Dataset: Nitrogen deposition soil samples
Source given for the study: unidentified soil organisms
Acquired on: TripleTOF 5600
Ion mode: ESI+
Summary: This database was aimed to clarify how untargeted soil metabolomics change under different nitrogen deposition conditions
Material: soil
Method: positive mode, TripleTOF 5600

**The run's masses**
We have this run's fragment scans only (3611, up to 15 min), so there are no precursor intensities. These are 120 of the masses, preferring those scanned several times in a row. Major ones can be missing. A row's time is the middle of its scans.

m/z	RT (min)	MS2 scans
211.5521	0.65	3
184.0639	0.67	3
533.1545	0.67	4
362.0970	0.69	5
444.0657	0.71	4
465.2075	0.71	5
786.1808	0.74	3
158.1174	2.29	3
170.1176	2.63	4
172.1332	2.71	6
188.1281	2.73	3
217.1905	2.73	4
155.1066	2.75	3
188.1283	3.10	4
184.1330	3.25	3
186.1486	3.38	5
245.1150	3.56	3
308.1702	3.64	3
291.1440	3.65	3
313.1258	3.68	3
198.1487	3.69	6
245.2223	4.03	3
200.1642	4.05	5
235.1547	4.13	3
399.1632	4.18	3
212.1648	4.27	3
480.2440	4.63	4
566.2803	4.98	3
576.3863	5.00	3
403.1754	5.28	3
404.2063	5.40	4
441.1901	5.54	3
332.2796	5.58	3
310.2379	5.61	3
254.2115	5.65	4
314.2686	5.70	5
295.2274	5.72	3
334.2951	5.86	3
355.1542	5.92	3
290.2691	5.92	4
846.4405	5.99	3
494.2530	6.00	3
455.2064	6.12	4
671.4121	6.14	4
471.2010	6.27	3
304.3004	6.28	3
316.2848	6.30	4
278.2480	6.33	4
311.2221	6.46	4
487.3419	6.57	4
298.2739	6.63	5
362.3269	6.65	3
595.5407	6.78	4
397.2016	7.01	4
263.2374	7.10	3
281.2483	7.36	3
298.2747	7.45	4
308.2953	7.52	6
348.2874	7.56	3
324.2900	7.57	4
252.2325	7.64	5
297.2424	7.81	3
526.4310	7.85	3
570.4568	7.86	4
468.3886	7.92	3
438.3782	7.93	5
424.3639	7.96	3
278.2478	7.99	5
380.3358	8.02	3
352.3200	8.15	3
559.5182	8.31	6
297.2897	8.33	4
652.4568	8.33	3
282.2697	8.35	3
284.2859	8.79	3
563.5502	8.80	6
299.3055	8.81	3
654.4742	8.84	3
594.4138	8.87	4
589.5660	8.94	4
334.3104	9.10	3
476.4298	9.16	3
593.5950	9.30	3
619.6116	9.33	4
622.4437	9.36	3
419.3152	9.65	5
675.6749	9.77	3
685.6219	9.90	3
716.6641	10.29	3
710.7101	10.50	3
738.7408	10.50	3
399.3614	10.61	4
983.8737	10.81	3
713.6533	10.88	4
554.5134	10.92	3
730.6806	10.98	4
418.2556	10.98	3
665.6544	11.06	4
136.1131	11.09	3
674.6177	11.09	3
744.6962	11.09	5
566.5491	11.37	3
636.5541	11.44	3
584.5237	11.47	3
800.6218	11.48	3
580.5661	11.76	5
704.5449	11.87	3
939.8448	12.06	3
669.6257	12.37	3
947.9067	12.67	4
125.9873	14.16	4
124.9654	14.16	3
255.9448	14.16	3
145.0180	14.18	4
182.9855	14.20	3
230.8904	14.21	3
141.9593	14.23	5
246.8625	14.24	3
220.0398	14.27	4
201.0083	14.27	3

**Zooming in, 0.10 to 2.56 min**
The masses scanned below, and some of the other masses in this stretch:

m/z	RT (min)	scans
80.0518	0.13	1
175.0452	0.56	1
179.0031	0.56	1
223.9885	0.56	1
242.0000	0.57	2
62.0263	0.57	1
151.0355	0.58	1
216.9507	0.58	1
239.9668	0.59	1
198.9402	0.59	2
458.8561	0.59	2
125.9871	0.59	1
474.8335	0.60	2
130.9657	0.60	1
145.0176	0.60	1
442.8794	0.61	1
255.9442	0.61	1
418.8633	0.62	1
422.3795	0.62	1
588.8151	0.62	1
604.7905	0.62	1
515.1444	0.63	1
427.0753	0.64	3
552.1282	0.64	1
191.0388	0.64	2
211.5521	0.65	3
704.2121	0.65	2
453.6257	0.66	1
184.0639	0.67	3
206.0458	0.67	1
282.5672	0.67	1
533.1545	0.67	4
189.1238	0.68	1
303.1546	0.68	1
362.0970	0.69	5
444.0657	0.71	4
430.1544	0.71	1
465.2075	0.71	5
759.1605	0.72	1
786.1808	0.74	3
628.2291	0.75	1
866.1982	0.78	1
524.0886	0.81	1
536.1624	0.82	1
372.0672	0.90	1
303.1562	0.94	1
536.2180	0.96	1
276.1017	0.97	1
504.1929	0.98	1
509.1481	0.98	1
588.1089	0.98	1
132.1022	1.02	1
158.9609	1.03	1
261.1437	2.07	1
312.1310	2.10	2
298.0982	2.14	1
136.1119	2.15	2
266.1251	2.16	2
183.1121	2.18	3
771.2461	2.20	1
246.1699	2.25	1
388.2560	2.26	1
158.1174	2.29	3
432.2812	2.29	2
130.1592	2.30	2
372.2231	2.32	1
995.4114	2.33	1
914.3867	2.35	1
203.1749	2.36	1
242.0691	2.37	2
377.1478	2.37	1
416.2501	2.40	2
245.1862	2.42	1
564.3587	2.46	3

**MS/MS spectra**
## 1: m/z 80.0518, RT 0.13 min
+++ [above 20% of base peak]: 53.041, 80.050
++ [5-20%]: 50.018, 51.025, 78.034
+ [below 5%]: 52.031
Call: Composition C5H6N+; not identified further.

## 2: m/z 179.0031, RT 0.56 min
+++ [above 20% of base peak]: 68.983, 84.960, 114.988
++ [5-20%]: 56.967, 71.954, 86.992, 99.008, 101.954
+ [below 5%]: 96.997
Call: Mass differences fit CH2O2 + H2O to 114.988. By mass alone: 99.008 C4H3O3+.

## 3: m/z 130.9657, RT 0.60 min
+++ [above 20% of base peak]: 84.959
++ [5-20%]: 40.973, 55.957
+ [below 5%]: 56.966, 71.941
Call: Reads as inorganic or metal-containing ion. A better scan would help confirm this.

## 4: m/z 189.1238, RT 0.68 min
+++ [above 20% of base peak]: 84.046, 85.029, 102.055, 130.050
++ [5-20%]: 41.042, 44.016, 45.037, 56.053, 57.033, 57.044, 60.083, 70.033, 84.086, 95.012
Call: Composition C8H17N2O3+; not identified further.
Peak assignments:
- m/z 57.033 C3H5O+
- m/z 57.044 C2H5N2+
- m/z 84.046 C4H6NO+
- m/z 85.029 C4H5O2+
- m/z 95.012 C5H3O2+
- m/z 102.055 C4H8NO2+ (C4H9NO lost)
- m/z 130.050 C5H8NO3+ (C3H9N lost)

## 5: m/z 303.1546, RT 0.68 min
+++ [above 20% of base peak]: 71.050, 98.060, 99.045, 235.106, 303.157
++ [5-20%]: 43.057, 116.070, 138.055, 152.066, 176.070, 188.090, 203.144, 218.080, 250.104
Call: Candidate ion formulas, none certain: C13H23N2O6+, score 0.19. By mass alone: 116.070 C5H10NO2+.

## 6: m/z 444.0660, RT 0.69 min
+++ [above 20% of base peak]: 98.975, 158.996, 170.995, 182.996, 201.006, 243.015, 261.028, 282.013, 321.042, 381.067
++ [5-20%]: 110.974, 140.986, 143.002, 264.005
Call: Mass differences fit C6H10O5 to 282.013, C6H12O6 to 264.005.

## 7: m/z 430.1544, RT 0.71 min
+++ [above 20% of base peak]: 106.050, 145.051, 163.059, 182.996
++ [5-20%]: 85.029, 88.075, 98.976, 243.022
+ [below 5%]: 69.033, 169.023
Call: Likely formula C15H27NO13 ([M+H]+, ion C15H28NO13+).
Peak assignments:
- m/z 85.029 C4H5O2+
- m/z 88.075 C4H10NO+
- m/z 106.050 C3H8NO3+
- m/z 145.051 C6H9O4+
- m/z 163.059 C6H11O5+

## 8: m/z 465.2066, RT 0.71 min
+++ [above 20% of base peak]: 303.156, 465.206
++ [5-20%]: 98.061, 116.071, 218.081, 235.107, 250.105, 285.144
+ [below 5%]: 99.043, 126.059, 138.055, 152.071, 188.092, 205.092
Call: Tentatively COC1=C(NC(CCC(N)=O)COC2OC(CO)C(O)C(O)C2O)CC(O)(CO)CC1=O or a related isomer (C19H32N2O11, [M+H]+).
Peak assignments:
- m/z 98.061 C5H8NO+
- m/z 99.043 C5H7O2+
- m/z 116.071 C5H10NO2+
- m/z 138.055 C7H8NO2+
- m/z 152.071 C8H10NO2+
- m/z 188.092 C8H14NO4+
- m/z 218.081 C12H12NO3+
- m/z 235.107 C12H15N2O3+
- m/z 285.144 C13H21N2O5+
- m/z 303.156 C13H23N2O6+
- m/z 465.206 C19H33N2O11+ precursor
Structure candidates for C19H32N2O11 [M+H]+, most likely first:
- COC1=C(NC(CCC(N)=O)COC2OC(CO)C(O)C(O)C2O)CC(O)(CO)CC1=O (38%)
- COC1=C(NC(CCC(N)=O)COC2C(CO)OC(O)C(O)C2O)CC(O)(CO)CC1=O (18%)
- COC1=C(NC(CO)CCC(N)=O)CC(CO)(OC2C(CO)OC(O)C(O)C2O)CC1=O (3%)
- other (41%)

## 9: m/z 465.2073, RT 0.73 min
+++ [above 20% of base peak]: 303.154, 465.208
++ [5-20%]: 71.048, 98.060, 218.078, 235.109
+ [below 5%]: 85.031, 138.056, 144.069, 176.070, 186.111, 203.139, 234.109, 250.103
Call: Tentatively COC1=C(NC(CCC(N)=O)COC2OC(CO)C(O)C(O)C2O)CC(O)(CO)CC1=O or a related isomer (C19H32N2O11, [M+H]+).
Peak assignments:
- m/z 71.048 C4H7O+
- m/z 98.060 C5H8NO+
- m/z 138.056 C7H8NO2+
- m/z 176.070 C10H10NO2+
- m/z 186.111 C9H16NO3+
- m/z 203.139 C9H19N2O3+
- m/z 235.109 C12H15N2O3+
- m/z 303.154 C13H23N2O6+
- m/z 465.208 C19H33N2O11+ precursor
Structure candidates for C19H32N2O11 [M+H]+, most likely first:
- COC1=C(NC(CCC(N)=O)COC2OC(CO)C(O)C(O)C2O)CC(O)(CO)CC1=O (38%)
- COC1=C(NC(CCC(N)=O)COC2C(CO)OC(O)C(O)C2O)CC(O)(CO)CC1=O (18%)
- COC1=C(NC(CO)CCC(N)=O)CC(CO)(OC2C(CO)OC(O)C(O)C2O)CC1=O (3%)
- other (41%)

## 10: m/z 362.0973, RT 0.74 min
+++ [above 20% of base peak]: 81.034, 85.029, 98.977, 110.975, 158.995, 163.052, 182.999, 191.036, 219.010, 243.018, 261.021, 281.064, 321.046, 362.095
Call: By mass alone: 85.029 C4H5O2+.

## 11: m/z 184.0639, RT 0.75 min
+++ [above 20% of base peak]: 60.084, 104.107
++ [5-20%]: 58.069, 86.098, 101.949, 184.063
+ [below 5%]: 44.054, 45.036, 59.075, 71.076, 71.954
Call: Tentatively choline sulfate, C[N+](C)(C)CCOS(=O)(=O)[O-] (C5H14NO4S, [M]+). Class: Organic sulfuric acids and derivatives.
Peak assignments:
- m/z 104.107 C5H14NO+ (SO3 lost)
- m/z 184.063 C5H14NO4S+ precursor
Structure candidates for C5H13NO4S [M]+, most likely first:
- choline sulfate, C[N+](C)(C)CCOS(=O)(=O)[O-] (69%)
- other (31%)

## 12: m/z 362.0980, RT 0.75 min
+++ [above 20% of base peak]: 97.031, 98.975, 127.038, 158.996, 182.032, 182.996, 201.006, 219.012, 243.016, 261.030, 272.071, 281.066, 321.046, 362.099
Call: No confident match or formula.

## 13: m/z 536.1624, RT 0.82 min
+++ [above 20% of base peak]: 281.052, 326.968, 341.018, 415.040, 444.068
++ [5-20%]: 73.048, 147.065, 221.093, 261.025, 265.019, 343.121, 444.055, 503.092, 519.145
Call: Reads as siloxane background ion.

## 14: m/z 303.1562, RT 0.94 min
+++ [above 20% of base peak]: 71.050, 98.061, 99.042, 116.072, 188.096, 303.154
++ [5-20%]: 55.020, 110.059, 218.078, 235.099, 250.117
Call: Composition C13H23N2O6+; not identified further. A better scan would help confirm this.
Peak assignments:
- m/z 71.050 C4H7O+
- m/z 98.061 C5H8NO+
- m/z 116.072 C5H10NO2+
- m/z 303.154 C13H23N2O6+ precursor

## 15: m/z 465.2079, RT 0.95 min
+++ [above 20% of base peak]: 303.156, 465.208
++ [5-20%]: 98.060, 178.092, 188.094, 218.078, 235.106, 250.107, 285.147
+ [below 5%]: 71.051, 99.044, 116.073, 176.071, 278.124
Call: Tentatively COC1=C(NC(CCC(N)=O)COC2OC(CO)C(O)C(O)C2O)CC(O)(CO)CC1=O or a related isomer (C19H32N2O11, [M+H]+).
Peak assignments:
- m/z 71.051 C4H7O+
- m/z 98.060 C5H8NO+
- m/z 99.044 C5H7O2+
- m/z 176.071 C10H10NO2+
- m/z 235.106 C12H15N2O3+
- m/z 250.107 C13H16NO4+
- m/z 278.124 C11H20NO7+
- m/z 285.147 C13H21N2O5+
- m/z 303.156 C13H23N2O6+
- m/z 465.208 C19H33N2O11+ precursor
Structure candidates for C19H32N2O11 [M+H]+, most likely first:
- COC1=C(NC(CCC(N)=O)COC2OC(CO)C(O)C(O)C2O)CC(O)(CO)CC1=O (38%)
- COC1=C(NC(CCC(N)=O)COC2C(CO)OC(O)C(O)C2O)CC(O)(CO)CC1=O (18%)
- COC1=C(NC(CO)CCC(N)=O)CC(CO)(OC2C(CO)OC(O)C(O)C2O)CC1=O (3%)
- other (41%)

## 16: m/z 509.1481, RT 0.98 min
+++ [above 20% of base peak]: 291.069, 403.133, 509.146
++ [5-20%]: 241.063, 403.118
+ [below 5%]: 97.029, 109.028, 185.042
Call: Likely formula C18H30O15 ([M+Na]+, ion C18H30NaO15+). A better scan would help confirm this.
Peak assignments:
- m/z 97.029 C5H5O2+
- m/z 185.042 C6H10NaO5+
- m/z 403.118 C15H24NaO11+
- m/z 509.146 C18H30NaO15+ precursor

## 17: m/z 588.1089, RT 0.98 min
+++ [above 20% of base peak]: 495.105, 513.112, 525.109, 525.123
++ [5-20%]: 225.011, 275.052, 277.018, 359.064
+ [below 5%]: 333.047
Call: Candidate ion formulas, none certain: C18H27N3O17P+, score 0.13.

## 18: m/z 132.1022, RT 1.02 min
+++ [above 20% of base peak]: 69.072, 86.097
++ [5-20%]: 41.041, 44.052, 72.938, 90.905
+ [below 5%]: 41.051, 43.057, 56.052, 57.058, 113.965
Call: Likely formula C6H13NO2 ([M+H]+, ion C6H14NO2+). A better scan would help confirm this.
Peak assignments:
- m/z 86.097 C5H12N+ (CH2O2 lost)

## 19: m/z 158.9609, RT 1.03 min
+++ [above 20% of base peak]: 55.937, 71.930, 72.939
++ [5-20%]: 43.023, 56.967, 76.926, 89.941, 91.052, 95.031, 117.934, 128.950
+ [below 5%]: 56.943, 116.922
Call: Reads as inorganic or metal-containing ion.

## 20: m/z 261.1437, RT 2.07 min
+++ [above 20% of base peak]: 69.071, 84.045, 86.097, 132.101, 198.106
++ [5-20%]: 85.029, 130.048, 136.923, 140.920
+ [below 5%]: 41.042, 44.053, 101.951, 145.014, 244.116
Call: Tentatively gamma-Glutamylleucine, CC(C)CC(NC(=O)CCC(N)C(=O)O)C(=O)O or a related isomer (C11H20N2O5, [M+H]+). Class: Carboxylic acids and derivatives.
Peak assignments:
- m/z 69.071 C5H9+
- m/z 84.045 C4H6NO+
- m/z 85.029 C4H5O2+
- m/z 86.097 C5H12N+
- m/z 132.101 C6H14NO2+
- m/z 244.116 C11H18NO5+ (NH3 lost)

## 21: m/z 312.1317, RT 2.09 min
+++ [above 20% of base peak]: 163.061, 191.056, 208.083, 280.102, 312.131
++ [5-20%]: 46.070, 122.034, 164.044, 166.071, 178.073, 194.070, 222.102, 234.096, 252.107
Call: Unassigned.

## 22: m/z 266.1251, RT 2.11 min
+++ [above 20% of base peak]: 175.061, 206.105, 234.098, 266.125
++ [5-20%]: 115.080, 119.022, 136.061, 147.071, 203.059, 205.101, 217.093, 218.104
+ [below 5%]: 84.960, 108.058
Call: Likely formula C11H15N5O3 ([M+H]+, ion C11H16N5O3+).
Peak assignments:
- m/z 136.061 C5H6N5+
- m/z 175.061 C8H7N4O+ (C3H9NO2 lost)
- m/z 206.105 C9H12N5O+ (C2H4O2 lost)
- m/z 218.104 C10H12N5O+ (CH4O2 lost)
- m/z 234.098 C10H12N5O2+ (CH4O lost)
- m/z 266.125 C11H16N5O3+ precursor

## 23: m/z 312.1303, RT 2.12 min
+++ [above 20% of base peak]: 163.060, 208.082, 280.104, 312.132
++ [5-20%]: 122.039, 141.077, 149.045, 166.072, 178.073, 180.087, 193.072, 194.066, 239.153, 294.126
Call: Mass differences fit CH4O to 280.104, C5H8O4 to 180.087.

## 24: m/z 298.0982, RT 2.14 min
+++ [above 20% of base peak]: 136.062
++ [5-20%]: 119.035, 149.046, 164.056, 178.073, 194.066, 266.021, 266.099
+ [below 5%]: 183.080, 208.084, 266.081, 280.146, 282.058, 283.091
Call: Tentatively 5'-methylthioadenosine, CSCC1OC(n2cnc3c(N)ncnc32)C(O)C1O or a related isomer (C11H15N5O3S, [M+H]+).
Peak assignments:
- m/z 119.035 C5H3N4+
- m/z 136.062 C5H6N5+
- m/z 149.046 C6H5N4O+
- m/z 164.056 C6H6N5O+
- m/z 178.073 C7H8N5O+
- m/z 194.066 C7H8N5O2+
- m/z 208.084 C8H10N5O2+ (C3H6OS lost)
Structure candidates for C11H15N5O3S [M+H]+, most likely first:
- 5'-methylthioadenosine, CSCC1OC(n2cnc3c(N)ncnc32)C(O)C1O (43%)
- other (57%)

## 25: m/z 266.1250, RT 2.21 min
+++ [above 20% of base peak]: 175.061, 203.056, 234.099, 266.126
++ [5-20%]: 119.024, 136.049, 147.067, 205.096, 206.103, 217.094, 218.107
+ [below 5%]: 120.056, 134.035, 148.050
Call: Likely formula C11H15N5O3 ([M+H]+, ion C11H16N5O3+).
Peak assignments:
- m/z 120.056 C6H6N3+
- m/z 134.035 C6H4N3O+
- m/z 147.067 C7H7N4+
- m/z 148.050 C7H6N3O+
- m/z 175.061 C8H7N4O+ (C3H9NO2 lost)
- m/z 203.056 C9H7N4O2+
- m/z 206.103 C9H12N5O+ (C2H4O2 lost)
- m/z 234.099 C10H12N5O2+ (CH4O lost)
- m/z 266.126 C11H16N5O3+ precursor

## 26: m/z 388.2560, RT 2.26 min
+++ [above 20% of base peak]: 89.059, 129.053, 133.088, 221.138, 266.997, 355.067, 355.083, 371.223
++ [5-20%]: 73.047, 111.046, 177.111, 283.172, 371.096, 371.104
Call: Composition C16H38NO9+; not identified further. A better scan would help confirm this. Some main peaks are unassigned, so the spectrum may be mixed.

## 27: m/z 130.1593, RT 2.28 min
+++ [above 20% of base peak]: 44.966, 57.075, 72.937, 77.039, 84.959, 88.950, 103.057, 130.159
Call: Best ion formula, uncertain: C8H20N+. Some main peaks are unassigned, so the spectrum may be mixed.

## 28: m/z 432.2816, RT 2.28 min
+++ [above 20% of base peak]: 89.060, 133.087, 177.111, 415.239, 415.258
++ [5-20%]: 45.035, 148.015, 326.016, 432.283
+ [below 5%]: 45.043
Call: [M+NH4]+ of C18H38O10, probably Nonaethylene glycol, OCCOCCOCCOCCOCCOCCOCCOCCOCCO. Class: Organooxygen compounds.
Peak assignments:
- m/z 45.035 C2H5O+
- m/z 89.060 C4H9O2+ from *CCOCCO
- m/z 133.087 C6H13O3+ from *CCOCCOCCO
- m/z 177.111 C8H17O4+ from *CCOCCOCCOCCO
- m/z 415.258 C18H39O10+ (NH3 lost)
- m/z 432.283 C18H42NO10+ precursor
Structure candidates for C18H38O10 [M+NH4]+, most likely first:
- Nonaethylene glycol, OCCOCCOCCOCCOCCOCCOCCOCCOCCO (84%)
- other (16%)

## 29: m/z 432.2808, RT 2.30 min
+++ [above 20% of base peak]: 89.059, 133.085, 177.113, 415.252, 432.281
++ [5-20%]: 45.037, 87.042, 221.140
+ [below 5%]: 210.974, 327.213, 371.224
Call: [M+NH4]+ of C18H38O10, probably Nonaethylene glycol, OCCOCCOCCOCCOCCOCCOCCOCCOCCO. Class: Organooxygen compounds.
Peak assignments:
- m/z 89.059 C4H9O2+ from *CCOCCO
- m/z 133.085 C6H13O3+ from *CCOCCOCCO
- m/z 177.113 C8H17O4+ from *CCOCCOCCOCCO
- m/z 221.140 C10H21O5+ from *CCOCCOCCOCCOCCO
- m/z 415.252 C18H39O10+ (NH3 lost)
- m/z 432.281 C18H42NO10+ precursor
Structure candidates for C18H38O10 [M+NH4]+, most likely first:
- Nonaethylene glycol, OCCOCCOCCOCCOCCOCCOCCOCCOCCO (85%)
- other (15%)

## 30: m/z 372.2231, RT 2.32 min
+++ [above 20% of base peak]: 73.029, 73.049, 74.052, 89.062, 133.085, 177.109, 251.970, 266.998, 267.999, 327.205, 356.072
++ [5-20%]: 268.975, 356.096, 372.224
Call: Likely formula C15H30O9 ([M+NH4]+, ion C15H34NO9+). Some main peaks are unassigned, so the spectrum may be mixed.

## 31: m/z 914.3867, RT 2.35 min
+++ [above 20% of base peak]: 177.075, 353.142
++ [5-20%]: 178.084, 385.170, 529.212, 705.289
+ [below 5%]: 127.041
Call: Best ion formula, uncertain: C39H64NO23+.
Peak assignments:
- m/z 127.041 C6H7O3+
- m/z 177.075 C7H13O5+
- m/z 385.170 C15H29O11+
- m/z 529.212 C21H37O15+
- m/z 705.289 C28H49O20+

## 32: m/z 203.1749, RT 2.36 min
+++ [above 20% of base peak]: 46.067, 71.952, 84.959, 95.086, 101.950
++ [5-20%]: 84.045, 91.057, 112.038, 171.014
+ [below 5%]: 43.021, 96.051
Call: No confident match or formula.

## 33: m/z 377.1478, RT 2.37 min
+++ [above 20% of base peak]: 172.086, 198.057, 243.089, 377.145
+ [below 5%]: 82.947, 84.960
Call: Tentatively Riboflavin, Cc1cc2nc3c(=O)[nH]c(=O)nc-3n(CC(O)C(O)C(O)CO)c2cc1C (C17H20N4O6, [M+H]+). Class: Pteridines and derivatives.
Peak assignments:
- m/z 172.086 C10H10N3+
- m/z 198.057 C12H8NO2+
- m/z 377.145 C17H21N4O6+ precursor
Structure candidates for C17H20N4O6 [M+H]+, most likely first:
- Riboflavin, Cc1cc2nc3c(=O)[nH]c(=O)nc-3n(CC(O)C(O)C(O)CO)c2cc1C (60%)
- Cc1ccc2c(nc3c(=O)[nH]c(=O)nc-3n2CC(O)C(O)C(O)CO)c1C (17%)
- Cc1ccc2nc3c(=O)[nH]c(=O)nc-3n(CC(O)C(O)C(O)CO)c2c1C (4%)
- other (19%)

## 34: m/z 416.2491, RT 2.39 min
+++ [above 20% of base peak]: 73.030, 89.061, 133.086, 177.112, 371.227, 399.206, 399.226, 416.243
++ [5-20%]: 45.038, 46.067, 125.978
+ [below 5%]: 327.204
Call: Likely formula C17H34O10 ([M+NH4]+, ion C17H38NO10+).
Peak assignments:
- m/z 73.030 C3H5O2+
- m/z 89.061 C4H9O2+
- m/z 133.086 C6H13O3+
- m/z 177.112 C8H17O4+
- m/z 327.204 C14H31O8+ (C3H7NO2 lost)
- m/z 371.227 C16H35O9+ (CH3NO lost)
- m/z 399.226 C17H35O10+ (NH3 lost)
Structure candidates for C17H34O10 [M+NH4]+, most likely first:
- O=COCCOCCOCCOCCOCCOCCOCCOCCO (in silico) (20%)
- O=C(O)CCOCCOCCOCCOCCOCCOCCOCCO (4%)
- other (76%)

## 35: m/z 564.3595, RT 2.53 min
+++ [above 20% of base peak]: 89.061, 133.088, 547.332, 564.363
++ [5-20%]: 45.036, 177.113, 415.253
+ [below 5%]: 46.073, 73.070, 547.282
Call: Tentatively dodecaethylene glycol, OCCOCCOCCOCCOCCOCCOCCOCCOCCOCCOCCOCCO (C24H50O13, [M+NH4]+). Class: Organooxygen compounds.
Peak assignments:
- m/z 89.061 C4H9O2+
- m/z 133.088 C6H13O3+
- m/z 177.113 C8H17O4+
- m/z 415.253 C18H39O10+
- m/z 547.332 C24H51O13+ (NH3 lost)
- m/z 564.363 C24H54NO13+ precursor
Structure candidates for C24H50O13 [M+NH4]+, most likely first:
- dodecaethylene glycol, OCCOCCOCCOCCOCCOCCOCCOCCOCCOCCOCCOCCO (63%)
- other (37%)

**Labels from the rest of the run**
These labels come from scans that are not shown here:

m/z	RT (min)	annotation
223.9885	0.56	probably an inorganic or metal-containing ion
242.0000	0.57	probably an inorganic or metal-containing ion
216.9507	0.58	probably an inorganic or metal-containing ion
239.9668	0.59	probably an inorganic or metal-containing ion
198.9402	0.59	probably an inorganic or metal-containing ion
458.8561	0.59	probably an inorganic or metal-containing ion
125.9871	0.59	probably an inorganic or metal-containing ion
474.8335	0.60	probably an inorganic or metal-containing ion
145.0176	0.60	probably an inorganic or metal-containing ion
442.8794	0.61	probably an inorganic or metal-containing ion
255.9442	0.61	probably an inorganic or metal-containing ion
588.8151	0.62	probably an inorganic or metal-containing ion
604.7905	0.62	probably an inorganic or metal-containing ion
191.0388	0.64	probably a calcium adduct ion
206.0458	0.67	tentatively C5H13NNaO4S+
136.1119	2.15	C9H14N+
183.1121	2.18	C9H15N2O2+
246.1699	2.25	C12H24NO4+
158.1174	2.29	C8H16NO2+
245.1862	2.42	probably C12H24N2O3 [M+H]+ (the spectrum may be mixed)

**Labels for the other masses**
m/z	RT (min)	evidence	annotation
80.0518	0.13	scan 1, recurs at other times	probably C5H6N+ (perhaps background, or a peak's tail)
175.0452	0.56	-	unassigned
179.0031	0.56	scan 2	unassigned
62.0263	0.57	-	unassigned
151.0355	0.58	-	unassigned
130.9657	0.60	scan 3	probably an inorganic or metal-containing ion
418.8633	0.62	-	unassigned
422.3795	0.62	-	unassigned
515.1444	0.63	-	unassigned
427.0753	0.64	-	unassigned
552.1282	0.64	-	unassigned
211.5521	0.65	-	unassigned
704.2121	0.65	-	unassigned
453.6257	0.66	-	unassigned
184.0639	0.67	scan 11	tentatively choline sulfate, C5H14NO4S [M]+
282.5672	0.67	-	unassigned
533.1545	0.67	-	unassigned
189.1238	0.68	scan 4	C8H17N2O3+
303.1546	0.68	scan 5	unassigned
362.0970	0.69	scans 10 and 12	unassigned
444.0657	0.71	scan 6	unassigned
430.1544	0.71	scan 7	probably C15H27NO13 [M+H]+
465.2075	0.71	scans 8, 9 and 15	tentatively COC1=C(NC(CCC(N)=O)COC2OC(CO)C(O)C(O)C2O)CC(O)(CO)CC1=O or an isomer, C19H32N2O11 [M+H]+
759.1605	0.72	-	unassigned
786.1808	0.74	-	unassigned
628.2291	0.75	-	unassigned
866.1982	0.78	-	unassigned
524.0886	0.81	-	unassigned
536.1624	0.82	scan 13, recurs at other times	probably a siloxane background ion (perhaps background, or a peak's tail)
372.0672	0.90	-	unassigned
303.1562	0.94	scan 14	probably C13H23N2O6+
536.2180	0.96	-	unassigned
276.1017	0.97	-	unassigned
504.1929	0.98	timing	probably [M+NH4]+ of the molecule that gives 509.1481 (C18H30O15)
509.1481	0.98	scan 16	probably C18H30O15 [M+Na]+
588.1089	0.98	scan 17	unassigned
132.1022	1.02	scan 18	probably C6H13NO2 [M+H]+
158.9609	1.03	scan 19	probably an inorganic or metal-containing ion
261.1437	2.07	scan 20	tentatively gamma-Glutamylleucine or an isomer, C11H20N2O5 [M+H]+
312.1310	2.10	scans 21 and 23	unassigned
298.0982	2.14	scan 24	tentatively 5'-methylthioadenosine or an isomer, C11H15N5O3S [M+H]+
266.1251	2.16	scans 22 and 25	probably C11H15N5O3 [M+H]+
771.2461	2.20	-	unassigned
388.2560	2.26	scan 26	probably C16H38NO9+ (the spectrum may be mixed)
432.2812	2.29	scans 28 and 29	likely Nonaethylene glycol, C18H38O10 [M+NH4]+, usually a lab contaminant
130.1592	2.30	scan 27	tentatively C8H20N+ (the spectrum may be mixed)
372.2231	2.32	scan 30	probably C15H30O9 [M+NH4]+ (the spectrum may be mixed)
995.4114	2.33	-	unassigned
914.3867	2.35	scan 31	tentatively C39H64NO23+
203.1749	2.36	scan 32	unassigned
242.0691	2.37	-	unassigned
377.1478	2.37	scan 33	tentatively Riboflavin, C17H20N4O6 [M+H]+
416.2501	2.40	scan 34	probably C17H34O10 [M+NH4]+
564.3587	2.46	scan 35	tentatively dodecaethylene glycol, C24H50O13 [M+NH4]+, usually a lab contaminant

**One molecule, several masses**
- At 0.98 min, 2 masses probably come from one molecule, C18H30O15: 509.1481 [M+Na]+ and 504.1929 [M+NH4]+.